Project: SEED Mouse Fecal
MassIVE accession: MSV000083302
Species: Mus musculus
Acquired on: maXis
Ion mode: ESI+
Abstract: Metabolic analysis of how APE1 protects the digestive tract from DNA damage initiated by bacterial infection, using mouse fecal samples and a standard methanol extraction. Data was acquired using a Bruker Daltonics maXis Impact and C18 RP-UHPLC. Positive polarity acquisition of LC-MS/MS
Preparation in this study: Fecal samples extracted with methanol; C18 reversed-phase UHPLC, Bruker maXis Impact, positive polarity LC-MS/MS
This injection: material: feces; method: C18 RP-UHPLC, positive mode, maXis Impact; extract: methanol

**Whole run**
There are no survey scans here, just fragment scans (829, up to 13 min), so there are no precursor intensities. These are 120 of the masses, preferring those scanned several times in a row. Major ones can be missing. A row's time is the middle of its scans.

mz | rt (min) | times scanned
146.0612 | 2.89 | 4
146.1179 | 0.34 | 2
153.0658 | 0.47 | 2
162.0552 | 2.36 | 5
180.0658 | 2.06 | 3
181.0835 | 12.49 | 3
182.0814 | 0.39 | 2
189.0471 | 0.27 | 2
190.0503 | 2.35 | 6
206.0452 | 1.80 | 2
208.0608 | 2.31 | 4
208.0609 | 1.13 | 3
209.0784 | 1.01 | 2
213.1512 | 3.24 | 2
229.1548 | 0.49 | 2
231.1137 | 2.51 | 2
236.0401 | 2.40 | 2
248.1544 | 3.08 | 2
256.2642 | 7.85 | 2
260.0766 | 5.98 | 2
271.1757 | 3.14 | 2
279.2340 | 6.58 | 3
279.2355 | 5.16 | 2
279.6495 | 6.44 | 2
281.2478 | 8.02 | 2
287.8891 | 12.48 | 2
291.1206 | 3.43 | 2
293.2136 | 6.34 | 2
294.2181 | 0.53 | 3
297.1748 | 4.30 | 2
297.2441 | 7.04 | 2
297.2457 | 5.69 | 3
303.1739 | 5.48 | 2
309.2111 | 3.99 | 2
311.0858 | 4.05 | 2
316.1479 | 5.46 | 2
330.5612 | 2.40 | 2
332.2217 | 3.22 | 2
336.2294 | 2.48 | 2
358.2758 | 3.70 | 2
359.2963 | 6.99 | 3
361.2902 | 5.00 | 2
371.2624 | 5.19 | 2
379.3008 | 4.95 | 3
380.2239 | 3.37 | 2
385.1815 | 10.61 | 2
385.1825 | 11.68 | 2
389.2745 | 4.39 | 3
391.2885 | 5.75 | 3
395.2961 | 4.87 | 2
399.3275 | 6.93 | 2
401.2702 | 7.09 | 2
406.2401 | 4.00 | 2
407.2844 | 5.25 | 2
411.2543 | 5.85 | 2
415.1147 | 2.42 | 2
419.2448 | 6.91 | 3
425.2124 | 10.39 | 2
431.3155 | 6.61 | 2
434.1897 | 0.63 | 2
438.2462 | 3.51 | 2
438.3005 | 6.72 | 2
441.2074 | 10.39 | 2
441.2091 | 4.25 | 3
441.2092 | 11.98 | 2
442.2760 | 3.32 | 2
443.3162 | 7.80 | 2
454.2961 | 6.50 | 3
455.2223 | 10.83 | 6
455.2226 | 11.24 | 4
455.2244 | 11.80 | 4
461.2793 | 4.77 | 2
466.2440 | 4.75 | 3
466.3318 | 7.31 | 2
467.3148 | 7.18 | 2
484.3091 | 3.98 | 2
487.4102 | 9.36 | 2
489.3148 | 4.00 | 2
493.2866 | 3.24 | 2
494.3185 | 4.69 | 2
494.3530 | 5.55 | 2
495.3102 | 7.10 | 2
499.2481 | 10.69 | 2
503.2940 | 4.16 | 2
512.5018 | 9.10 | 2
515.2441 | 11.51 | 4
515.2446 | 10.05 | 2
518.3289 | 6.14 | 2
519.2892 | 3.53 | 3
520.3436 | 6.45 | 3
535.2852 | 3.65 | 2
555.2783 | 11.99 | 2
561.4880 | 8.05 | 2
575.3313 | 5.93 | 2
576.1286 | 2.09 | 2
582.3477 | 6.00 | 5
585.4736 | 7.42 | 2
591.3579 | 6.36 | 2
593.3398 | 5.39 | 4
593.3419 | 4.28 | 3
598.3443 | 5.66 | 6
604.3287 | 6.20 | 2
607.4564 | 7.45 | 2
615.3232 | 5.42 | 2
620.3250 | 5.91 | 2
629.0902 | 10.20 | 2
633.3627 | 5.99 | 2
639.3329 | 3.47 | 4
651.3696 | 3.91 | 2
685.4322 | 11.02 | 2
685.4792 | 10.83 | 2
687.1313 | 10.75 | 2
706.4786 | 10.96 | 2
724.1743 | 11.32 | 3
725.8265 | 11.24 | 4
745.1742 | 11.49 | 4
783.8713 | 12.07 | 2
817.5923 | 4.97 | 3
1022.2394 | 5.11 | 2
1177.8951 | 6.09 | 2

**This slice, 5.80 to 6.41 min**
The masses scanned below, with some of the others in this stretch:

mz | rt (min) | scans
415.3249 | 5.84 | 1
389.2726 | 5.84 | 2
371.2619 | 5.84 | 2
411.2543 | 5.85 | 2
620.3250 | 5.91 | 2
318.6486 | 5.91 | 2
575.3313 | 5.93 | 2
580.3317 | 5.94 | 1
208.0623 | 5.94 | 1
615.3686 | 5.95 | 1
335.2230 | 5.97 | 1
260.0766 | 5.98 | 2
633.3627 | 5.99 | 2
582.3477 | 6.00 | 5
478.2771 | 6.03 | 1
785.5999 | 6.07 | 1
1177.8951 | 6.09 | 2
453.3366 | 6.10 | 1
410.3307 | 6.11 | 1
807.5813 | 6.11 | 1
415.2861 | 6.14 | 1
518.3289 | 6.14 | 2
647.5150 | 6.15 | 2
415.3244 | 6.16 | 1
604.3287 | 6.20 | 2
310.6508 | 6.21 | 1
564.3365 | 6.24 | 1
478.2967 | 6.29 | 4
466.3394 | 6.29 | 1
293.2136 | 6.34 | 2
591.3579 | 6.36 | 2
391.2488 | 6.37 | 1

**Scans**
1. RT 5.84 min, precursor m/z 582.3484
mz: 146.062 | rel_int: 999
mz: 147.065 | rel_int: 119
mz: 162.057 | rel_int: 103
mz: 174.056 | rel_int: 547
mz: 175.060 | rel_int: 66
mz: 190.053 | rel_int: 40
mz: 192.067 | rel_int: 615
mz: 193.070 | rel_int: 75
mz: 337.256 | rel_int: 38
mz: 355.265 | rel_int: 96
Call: Formula candidates: C31H52NO7S+ 0.10.

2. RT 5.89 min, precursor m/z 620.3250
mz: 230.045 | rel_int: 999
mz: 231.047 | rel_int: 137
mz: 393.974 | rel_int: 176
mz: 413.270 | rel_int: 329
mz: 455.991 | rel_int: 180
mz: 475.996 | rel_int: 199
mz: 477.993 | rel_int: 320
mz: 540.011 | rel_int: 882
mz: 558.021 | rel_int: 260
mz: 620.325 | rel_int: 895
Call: Ion formula probably C34H47NNaO8+. This ion alone may not settle the call.

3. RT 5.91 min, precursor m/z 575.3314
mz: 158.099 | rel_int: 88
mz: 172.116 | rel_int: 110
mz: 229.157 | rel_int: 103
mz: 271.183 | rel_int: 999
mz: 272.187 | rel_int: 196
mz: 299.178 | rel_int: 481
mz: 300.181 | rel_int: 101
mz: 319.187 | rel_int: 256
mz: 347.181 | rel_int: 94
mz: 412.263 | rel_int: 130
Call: Unknown.

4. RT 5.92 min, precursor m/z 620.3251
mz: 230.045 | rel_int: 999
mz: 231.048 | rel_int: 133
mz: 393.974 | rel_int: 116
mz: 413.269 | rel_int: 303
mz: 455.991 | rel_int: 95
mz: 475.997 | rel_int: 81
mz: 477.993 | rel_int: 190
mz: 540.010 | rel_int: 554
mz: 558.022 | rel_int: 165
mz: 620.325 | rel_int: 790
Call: Ion formula probably C34H47NNaO8+. This ion alone may not settle the call. Estimated probability 0.63.

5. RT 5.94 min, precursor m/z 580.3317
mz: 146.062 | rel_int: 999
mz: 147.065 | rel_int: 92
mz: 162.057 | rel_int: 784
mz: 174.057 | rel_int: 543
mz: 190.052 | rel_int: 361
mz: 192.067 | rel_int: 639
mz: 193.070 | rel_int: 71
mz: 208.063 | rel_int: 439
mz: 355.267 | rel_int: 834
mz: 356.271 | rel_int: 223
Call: Formula candidates: C34H46NO7+ 0.12.

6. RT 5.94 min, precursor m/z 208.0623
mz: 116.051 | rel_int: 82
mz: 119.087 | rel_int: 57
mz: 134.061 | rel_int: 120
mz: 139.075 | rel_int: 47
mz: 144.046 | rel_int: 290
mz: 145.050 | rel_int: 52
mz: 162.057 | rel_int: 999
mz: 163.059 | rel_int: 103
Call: Ion formula probably C10H10NO4+. This scan alone may not settle the call. Estimated probability 0.89.
Fragment ions:
162.057 C9H8NO2+
144.046 C9H6NO+
134.061 C8H8NO+
116.051 C8H6N+

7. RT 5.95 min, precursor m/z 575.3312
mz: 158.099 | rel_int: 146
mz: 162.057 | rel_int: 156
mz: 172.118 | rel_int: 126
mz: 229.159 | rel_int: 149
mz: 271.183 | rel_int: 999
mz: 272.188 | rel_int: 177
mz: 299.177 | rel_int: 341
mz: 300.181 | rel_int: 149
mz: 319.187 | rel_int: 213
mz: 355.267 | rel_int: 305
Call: No confident match or formula.

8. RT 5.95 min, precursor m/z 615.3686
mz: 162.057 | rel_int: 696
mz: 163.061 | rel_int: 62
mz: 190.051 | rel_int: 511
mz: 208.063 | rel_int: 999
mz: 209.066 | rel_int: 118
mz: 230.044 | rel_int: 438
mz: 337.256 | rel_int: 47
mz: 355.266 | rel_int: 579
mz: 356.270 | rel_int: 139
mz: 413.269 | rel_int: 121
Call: Ion formula probably C34H51N2O8+. Estimated probability 0.65.
Fragment ions:
355.266 C24H35O2+
337.256 C24H33O+
230.044 C12H8NO4+
208.063 C10H10NO4+
190.051 C10H8NO3+
162.057 C9H8NO2+

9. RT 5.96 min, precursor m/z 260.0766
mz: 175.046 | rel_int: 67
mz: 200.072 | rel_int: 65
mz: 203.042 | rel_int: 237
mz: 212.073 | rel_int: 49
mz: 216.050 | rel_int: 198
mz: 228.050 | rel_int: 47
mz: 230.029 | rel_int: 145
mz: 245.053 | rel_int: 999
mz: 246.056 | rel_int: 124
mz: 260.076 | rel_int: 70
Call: Ion C14H14NO2S+, likely [M+H]+ of C14H13NO2S; structure open. Estimated probability 0.88.
Fragment ions:
260.076 precursor
230.029 C12H8NO2S+
228.050 C13H10NOS+
216.050 C12H10NOS+
212.073 C13H10NO2+
200.072 C12H10NO2+

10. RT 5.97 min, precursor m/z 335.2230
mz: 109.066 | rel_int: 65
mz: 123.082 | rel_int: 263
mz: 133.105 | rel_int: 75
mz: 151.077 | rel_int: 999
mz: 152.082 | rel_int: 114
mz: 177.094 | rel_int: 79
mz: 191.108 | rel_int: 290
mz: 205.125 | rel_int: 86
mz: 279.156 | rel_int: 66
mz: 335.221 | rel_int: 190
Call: Ion formula probably C20H31O4+. This scan alone may not settle the call. Estimated probability 0.87.
Fragment ions:
335.221 precursor
205.125 C13H17O2+
191.108 C12H15O2+
177.094 C11H13O2+
151.077 C9H11O2+
123.082 C8H11O+
109.066 C7H9O+

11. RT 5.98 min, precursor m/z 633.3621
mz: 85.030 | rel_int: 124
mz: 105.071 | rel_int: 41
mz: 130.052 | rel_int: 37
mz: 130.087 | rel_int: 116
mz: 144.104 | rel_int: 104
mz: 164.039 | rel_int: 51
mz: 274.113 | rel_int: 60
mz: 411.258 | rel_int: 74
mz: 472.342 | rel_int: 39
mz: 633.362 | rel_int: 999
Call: By mass alone: 85.030 C4H5O2+.

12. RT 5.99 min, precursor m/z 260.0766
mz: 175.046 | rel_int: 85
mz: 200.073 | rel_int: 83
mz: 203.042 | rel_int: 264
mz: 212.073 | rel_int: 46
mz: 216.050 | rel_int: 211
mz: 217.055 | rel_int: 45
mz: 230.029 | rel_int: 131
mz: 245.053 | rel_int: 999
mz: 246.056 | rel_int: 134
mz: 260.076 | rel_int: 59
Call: Ion C14H14NO2S+, likely [M+H]+ of C14H13NO2S; structure open. Estimated probability 0.88.
Fragment ions:
260.076 precursor
230.029 C12H8NO2S+
216.050 C12H10NOS+
212.073 C13H10NO2+

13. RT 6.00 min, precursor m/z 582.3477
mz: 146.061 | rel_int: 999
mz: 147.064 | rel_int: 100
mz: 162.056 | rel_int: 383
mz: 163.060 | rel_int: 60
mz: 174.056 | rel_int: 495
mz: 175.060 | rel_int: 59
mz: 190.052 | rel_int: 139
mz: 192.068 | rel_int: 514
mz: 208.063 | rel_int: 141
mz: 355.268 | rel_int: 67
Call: Formula candidates: C34H48NO7+ 0.18; C31H52NO7S+ 0.12.

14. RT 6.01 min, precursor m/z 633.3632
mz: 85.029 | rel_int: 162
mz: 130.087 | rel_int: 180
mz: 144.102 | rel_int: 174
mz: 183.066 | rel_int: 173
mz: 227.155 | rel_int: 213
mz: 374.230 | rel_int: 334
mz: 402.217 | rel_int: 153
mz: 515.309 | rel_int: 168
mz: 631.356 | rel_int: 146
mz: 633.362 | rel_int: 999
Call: Not annotated.

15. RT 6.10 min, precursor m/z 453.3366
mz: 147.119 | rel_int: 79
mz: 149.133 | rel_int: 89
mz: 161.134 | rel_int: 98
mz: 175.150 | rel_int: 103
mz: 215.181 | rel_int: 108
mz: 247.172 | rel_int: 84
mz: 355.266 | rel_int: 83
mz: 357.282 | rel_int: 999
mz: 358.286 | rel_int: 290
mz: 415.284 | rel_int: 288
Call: Ion formula probably C30H45O3+. This scan alone may not settle the call. Estimated probability 0.76.
Fragment ions:
357.282 C24H37O2+
355.266 C24H35O2+
247.172 C16H23O2+
215.181 C16H23+
175.150 C13H19+
161.134 C12H17+
149.133 C11H17+
147.119 C11H15+

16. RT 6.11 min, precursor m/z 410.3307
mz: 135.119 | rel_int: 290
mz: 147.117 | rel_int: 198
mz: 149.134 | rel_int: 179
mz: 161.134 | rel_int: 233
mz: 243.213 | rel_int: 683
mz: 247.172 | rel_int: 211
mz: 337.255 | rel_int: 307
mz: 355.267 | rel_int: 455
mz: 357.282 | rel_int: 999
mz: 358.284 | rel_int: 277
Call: [M+NH4]+ of C24H40O4; probably Deoxycholic acid, CC(CCC(=O)O)C1CCC2C3CCC4CC(O)CCC4(C)C3CC(O)C12C or a near isomer. Estimated probability 0.88.
Fragment ions:
357.282 C24H37O2+
161.134 C12H17+
149.134 C11H17+
147.117 C11H15+
135.119 C10H15+
Candidates for C24H40O4 [M+NH4]+, with the chance of each:
Deoxycholic acid, CC(CCC(=O)O)C1CCC2C3CCC4CC(O)CCC4(C)C3CC(O)C12C (0.15)
Hyodeoxycholic acid, CC(CCC(=O)O)C1CCC2C3CC(O)C4CC(O)CCC4(C)C3CCC12C (0.11)
ChenoDeoxyCholic acid, CC(CCC(=O)O)C1CCC2C3C(O)CC4CC(O)CCC4(C)C3CCC12C (0.07)
CC1CCC2(C)C(C1)CC(O)C1C3CCC(C(C)CCC(=O)O)C3C(O)CC12 (0.06)
CC(CCC(=O)O)C1CCC2C3CCC4CC(O)CCC4(C)C3C(O)CC12C (0.04)
something else (0.57)

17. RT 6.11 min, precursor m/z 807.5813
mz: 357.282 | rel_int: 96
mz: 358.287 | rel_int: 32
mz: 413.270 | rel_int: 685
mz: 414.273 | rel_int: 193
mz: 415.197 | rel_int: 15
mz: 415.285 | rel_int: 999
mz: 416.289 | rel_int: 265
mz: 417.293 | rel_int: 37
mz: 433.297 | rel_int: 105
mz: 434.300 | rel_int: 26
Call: Appears at about the same time as scan 16, and the two masses fit one molecule, C24H40O4, as [M+NH4]+ there and [2M+Na]+ here. The ion is then C48H80NaO8+.
Fragment ions:
357.282 C24H37O2+

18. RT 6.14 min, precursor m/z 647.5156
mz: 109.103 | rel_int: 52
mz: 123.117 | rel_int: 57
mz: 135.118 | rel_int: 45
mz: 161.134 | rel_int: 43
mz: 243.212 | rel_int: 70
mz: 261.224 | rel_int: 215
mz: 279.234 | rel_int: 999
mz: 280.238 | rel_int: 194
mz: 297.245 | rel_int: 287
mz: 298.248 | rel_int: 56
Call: Ion formula probably C36H71O9+. Estimated probability 0.57.
Fragment ions:
297.245 C18H33O3+
279.234 C18H31O2+
261.224 C18H29O+
243.212 C18H27+
161.134 C12H17+
135.118 C10H15+
123.117 C9H15+
109.103 C8H13+

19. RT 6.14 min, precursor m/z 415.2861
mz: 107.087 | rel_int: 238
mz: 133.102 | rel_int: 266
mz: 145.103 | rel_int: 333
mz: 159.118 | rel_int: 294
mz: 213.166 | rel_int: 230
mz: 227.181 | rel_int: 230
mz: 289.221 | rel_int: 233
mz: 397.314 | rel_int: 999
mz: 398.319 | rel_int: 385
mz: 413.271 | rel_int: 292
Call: Appears at about the same time as scan 16, and the two masses fit one molecule, C24H40O4, as [M+NH4]+ there and [M+Na]+ here. So this ion is probably C24H40NaO4+.
Fragment ions:
289.221 C19H29O2+
227.181 C17H23+
213.166 C16H21+
159.118 C12H15+
145.103 C11H13+
133.102 C10H13+
107.087 C8H11+

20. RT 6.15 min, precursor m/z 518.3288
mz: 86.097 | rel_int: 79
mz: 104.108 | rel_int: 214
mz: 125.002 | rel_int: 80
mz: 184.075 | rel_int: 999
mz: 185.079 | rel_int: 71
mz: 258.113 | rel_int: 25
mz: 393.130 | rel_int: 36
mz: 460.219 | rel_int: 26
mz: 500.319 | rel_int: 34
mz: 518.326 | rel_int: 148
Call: LPC 18:3, C26H48NO7P, [M+H]+; lysophosphatidylcholine by its class-specific fragments.
Fragment ions:
518.326 precursor
125.002 C2H6O4P+
104.108 C5H14NO+
86.097 C5H12N+

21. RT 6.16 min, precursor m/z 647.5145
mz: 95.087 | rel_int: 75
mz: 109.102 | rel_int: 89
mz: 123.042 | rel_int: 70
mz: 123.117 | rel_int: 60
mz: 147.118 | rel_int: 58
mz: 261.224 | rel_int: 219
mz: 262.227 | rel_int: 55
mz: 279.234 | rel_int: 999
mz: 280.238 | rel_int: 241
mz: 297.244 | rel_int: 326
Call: Ion formula probably C36H71O9+. Estimated probability 0.57.
Fragment ions:
297.244 C18H33O3+
279.234 C18H31O2+
261.224 C18H29O+
147.118 C11H15+
123.117 C9H15+
109.102 C8H13+
95.087 C7H11+

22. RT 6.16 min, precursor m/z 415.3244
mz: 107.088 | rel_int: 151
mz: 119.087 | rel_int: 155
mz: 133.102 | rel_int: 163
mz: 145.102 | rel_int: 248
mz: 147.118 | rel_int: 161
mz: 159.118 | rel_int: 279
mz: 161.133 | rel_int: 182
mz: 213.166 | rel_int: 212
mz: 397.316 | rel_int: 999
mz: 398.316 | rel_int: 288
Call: [M+H-2H2O]+ of C27H46O5; probably trihydroxycholestanoic acid, CC(CCCC(C)C1CCC2C3C(O)CC4CC(O)CCC4(C)C3CC(O)C12C)C(=O)O or a near isomer. Estimated probability 0.84.
Fragment ions:
397.316 C27H41O2+
213.166 C16H21+
161.133 C12H17+
159.118 C12H15+
147.118 C11H15+
145.102 C11H13+
133.102 C10H13+
119.087 C9H11+
107.088 C8H11+
Candidates for C27H46O5 [M+H-2H2O]+, with the chance of each:
trihydroxycholestanoic acid, CC(CCCC(C)C1CCC2C3C(O)CC4CC(O)CCC4(C)C3CC(O)C12C)C(=O)O (0.21)
CC(CCCC(C)C1CC(O)C2C3C(O)CC4CC(O)CCC4(C)C3CCC12C)C(=O)O (0.06)
CCC1C(O)C2C(CC(O)C3(C)C(C(C)CC(C)C(=O)O)CCC23)C2(C)CCC(O)CC12 (0.04)
something else (0.69)

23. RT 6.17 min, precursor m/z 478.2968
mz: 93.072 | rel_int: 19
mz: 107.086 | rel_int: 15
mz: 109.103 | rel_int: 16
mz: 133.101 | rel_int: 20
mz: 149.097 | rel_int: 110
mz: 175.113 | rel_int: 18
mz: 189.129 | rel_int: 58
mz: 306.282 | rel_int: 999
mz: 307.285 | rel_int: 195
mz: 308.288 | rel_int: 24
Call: [M+H]+ of C23H44NO7P; a weak lead is GP-NAE 18:2, CCCCCC=CCC=CCCCCCCCC(=O)NCCOP(=O)(O)OCC(O)CO or something close to it. Estimated probability 0.55.
Fragment ions:
306.282 C20H36NO+
189.129 C13H17O+
149.097 C10H13O+

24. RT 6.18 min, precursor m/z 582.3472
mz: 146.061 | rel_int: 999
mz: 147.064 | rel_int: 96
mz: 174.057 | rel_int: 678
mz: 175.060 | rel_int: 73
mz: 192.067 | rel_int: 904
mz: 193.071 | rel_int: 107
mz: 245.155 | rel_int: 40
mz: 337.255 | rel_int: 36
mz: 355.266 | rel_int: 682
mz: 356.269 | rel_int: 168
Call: Ion formula probably C34H48NO7+. This ion alone may not settle the call. Estimated probability 0.78.
Fragment ions:
355.266 C24H35O2+
192.067 C10H10NO3+
174.057 C10H8NO2+
146.061 C9H8NO+

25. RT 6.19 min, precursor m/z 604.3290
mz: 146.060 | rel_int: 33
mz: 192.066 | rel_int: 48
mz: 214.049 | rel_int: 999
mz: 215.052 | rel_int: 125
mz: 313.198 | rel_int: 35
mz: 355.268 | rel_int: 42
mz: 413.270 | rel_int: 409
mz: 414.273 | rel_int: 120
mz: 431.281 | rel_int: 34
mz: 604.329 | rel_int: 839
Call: Ion formula probably C34H47NNaO7+. Estimated probability 0.64.
Fragment ions:
604.329 precursor
355.268 C24H35O2+
192.066 C10H10NO3+
Candidates for C34H47NO7 [M+Na]+, with the chance of each:
CC(CCC(=O)O)C1CCC2C3C(O)CC4CC(OC(=O)CC5C(=O)Nc6ccccc65)CCC4(C)C3CC(O)C12C (in silico) (0.23)
something else (0.77)

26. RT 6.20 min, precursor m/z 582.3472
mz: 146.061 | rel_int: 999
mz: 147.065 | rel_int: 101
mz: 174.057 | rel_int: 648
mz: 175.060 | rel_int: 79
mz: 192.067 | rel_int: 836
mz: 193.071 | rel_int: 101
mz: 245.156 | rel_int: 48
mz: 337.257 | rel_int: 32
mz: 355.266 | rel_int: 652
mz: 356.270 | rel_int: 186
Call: Ion formula probably C34H48NO7+. This ion alone may not settle the call. Estimated probability 0.78.
Fragment ions:
355.266 C24H35O2+
245.156 C16H21O2+
192.067 C10H10NO3+
174.057 C10H8NO2+
146.061 C9H8NO+

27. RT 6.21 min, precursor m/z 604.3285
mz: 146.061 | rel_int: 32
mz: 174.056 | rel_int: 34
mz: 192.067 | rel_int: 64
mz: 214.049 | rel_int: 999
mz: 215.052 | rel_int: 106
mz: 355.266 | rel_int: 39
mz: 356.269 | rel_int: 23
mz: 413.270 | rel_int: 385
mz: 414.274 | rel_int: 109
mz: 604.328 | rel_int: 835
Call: Ion formula probably C34H47NNaO7+. Estimated probability 0.64.
Fragment ions:
604.328 precursor
192.067 C10H10NO3+
Candidates for C34H47NO7 [M+Na]+, with the chance of each:
CC(CCC(=O)O)C1CCC2C3C(O)CC4CC(OC(=O)CC5C(=O)Nc6ccccc65)CCC4(C)C3CC(O)C12C (in silico) (0.23)
something else (0.77)

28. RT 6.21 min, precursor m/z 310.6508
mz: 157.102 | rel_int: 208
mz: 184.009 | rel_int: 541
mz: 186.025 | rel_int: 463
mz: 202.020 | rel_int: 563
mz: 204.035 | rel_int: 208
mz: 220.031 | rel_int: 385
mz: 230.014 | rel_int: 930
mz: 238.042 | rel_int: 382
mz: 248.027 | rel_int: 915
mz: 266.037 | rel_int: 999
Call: Unassigned.

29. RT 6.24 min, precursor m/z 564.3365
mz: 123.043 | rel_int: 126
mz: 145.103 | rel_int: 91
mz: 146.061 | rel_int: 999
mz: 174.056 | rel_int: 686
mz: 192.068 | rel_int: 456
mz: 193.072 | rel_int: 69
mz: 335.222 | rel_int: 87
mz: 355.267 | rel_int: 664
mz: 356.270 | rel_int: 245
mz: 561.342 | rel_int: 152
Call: Ion C34H46NO6+, likely [M+H]+ of C34H45NO6; structure open. Estimated probability 0.84.
Fragment ions:
355.267 C24H35O2+
335.222 C20H31O4+
192.068 C10H10NO3+
174.056 C10H8NO2+
146.061 C9H8NO+
145.103 C11H13+
123.043 C7H7O2+
Candidates for C34H45NO6 [M+H]+, with the chance of each:
CC(CCC(=O)O)C1CCC2C3C(=O)CC4CC(OC(=O)CC5C(=O)Nc6ccccc65)CCC4(C)C3CCC12C (in silico) (0.19)
something else (0.81)

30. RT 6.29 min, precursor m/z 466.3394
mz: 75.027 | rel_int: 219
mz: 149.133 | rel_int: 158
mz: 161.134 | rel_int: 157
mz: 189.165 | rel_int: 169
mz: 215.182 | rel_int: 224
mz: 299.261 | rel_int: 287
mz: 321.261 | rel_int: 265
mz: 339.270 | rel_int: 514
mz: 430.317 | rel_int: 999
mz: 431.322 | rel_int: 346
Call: Tentatively CSCCNC(=O)CCC(C)C1CCC2C3CCC4CC(O)CCC4(C)C3CC(O)C12C (C27H47NO3S, [M+H]+). Estimated probability 0.54.
Fragment ions:
430.317 C27H44NOS+
299.261 C18H35O3+
189.165 C14H21+
161.134 C12H17+
149.133 C11H17+
75.027 C3H7S+
Candidates for C27H47NO3S [M+H]+, with the chance of each:
CSCCNC(=O)CCC(C)C1CCC2C3CCC4CC(O)CCC4(C)C3CC(O)C12C (0.54)
CSCCNC(=O)CCC(C)C1CCC2C3C(O)CC4CC(O)CCC4(C)C3CCC12C (0.06)
something else (0.40)

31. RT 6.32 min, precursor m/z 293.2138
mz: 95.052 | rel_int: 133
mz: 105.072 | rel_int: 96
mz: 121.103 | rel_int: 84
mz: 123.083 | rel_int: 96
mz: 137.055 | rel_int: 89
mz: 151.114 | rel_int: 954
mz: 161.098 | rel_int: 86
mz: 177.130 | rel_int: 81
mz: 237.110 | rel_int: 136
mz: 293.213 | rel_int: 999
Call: Ion C18H29O3+, likely [M+H]+ of C18H28O3; structure open. Estimated probability 0.76.
Fragment ions:
293.213 precursor
177.130 C12H17O+
161.098 C11H13O+
151.114 C10H15O+
121.103 C9H13+
105.072 C8H9+

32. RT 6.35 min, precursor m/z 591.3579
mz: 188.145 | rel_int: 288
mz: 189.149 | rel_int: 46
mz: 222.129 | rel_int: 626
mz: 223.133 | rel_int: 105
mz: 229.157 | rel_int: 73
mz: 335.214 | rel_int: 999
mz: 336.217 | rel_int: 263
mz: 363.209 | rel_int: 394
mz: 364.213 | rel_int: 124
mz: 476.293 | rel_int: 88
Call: Ion formula probably C34H47N4O5+. Estimated probability 0.63.
Fragment ions:
476.293 C29H38N3O3+
363.209 C23H27N2O2+
335.214 C22H27N2O+
229.157 C11H21N2O3+
222.129 C16H16N+
188.145 C13H18N+

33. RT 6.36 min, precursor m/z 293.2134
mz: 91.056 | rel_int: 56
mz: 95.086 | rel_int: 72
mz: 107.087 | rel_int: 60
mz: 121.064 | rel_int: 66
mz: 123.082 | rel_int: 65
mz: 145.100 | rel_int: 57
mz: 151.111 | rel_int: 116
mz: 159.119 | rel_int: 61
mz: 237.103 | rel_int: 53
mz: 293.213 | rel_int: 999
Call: Ion formula probably C18H29O3+. Estimated probability 0.80.
Fragment ions:
293.213 precursor
159.119 C12H15+
151.111 C10H15O+
145.100 C11H13+
123.082 C8H11O+
121.064 C8H9O+
107.087 C8H11+
95.086 C7H11+
91.056 C7H7+

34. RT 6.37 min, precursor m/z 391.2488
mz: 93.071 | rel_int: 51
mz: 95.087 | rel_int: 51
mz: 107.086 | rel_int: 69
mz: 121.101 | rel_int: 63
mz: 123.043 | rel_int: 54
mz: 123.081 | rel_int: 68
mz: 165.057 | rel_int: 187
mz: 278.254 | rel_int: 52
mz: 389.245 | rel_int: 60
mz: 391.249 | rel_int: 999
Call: Ion formula probably C23H35O5+. Estimated probability 0.81.
Fragment ions:
165.057 C9H9O3+
123.081 C8H11O+
123.043 C7H7O2+
121.101 C9H13+
107.086 C8H11+
95.087 C7H11+
93.071 C7H9+

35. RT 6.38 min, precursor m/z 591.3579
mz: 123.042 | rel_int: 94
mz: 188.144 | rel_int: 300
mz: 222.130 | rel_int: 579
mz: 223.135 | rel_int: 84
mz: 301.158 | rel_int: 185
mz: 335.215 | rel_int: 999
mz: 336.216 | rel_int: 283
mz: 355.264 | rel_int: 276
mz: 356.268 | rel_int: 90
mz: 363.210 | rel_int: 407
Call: Ion formula probably C34H47N4O5+. Estimated probability 0.63.
Fragment ions:
363.210 C23H27N2O2+
335.215 C22H27N2O+
222.130 C16H16N+
188.144 C13H18N+
123.042 C2H7N2O4+

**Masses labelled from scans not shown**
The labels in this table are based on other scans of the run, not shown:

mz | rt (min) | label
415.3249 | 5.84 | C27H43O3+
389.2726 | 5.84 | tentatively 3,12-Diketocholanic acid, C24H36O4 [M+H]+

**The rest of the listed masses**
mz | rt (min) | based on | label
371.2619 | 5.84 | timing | probably [M+H-H2O]+ of the molecule that gives 389.2726 (tentatively 3,12-Diketocholanic acid)
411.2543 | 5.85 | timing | probably [M+Na]+ of the molecule that gives 389.2726 (tentatively 3,12-Diketocholanic acid)
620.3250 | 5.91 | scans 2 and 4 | tentatively C34H47NNaO8+
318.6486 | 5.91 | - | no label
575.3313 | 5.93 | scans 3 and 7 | no label
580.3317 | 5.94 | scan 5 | no label
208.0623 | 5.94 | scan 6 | tentatively C10H10NO4+
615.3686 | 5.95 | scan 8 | tentatively C34H51N2O8+
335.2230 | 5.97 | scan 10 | tentatively C20H31O4+
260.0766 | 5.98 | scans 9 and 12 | probably C14H13NO2S [M+H]+
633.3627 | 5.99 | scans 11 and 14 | no label
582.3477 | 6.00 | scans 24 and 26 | tentatively C34H48NO7+
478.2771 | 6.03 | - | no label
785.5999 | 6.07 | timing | probably [2M+H]+ of the molecule that gives 410.3307 (likely Deoxycholic acid or an isomer)
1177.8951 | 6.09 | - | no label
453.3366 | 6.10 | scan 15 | tentatively C30H45O3+
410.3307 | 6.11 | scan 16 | likely Deoxycholic acid or an isomer, C24H40O4 [M+NH4]+
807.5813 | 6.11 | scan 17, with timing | probably [2M+Na]+ of the molecule that gives 410.3307 (likely Deoxycholic acid or an isomer)
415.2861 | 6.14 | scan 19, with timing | probably [M+Na]+ of the molecule that gives 410.3307 (likely Deoxycholic acid or an isomer)
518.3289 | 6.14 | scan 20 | LPC 18:3, C26H48NO7P [M+H]+
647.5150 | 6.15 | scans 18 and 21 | tentatively C36H71O9+
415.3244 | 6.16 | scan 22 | likely trihydroxycholestanoic acid or an isomer, C27H46O5 [M+H-2H2O]+
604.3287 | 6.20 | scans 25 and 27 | tentatively C34H47NNaO7+
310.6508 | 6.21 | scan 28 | no label
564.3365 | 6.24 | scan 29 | probably C34H45NO6 [M+H]+
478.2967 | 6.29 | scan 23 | tentatively GP-NAE 18:2 or an isomer, C23H44NO7P [M+H]+
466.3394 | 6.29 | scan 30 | tentatively CSCCNC(=O)CCC(C)C1CCC2C3CCC4CC(O)CCC4(C)C3CC(O)C12C, C27H47NO3S [M+H]+
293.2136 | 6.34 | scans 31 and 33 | probably C18H28O3 [M+H]+
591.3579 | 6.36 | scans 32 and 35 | tentatively C34H47N4O5+
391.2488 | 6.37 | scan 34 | tentatively C23H35O5+

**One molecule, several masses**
- At 5.84 min, 3 masses probably come from one molecule, tentatively 3,12-Diketocholanic acid (C24H36O4): 389.2726 [M+H]+, 411.2543 [M+Na]+ and 371.2619 [M+H-H2O]+.
- At 6.11 min, 4 masses probably come from one molecule, likely Deoxycholic acid or an isomer (C24H40O4): 410.3307 [M+NH4]+, 415.2861 [M+Na]+, 785.5999 [2M+H]+ and 807.5813 [2M+Na]+.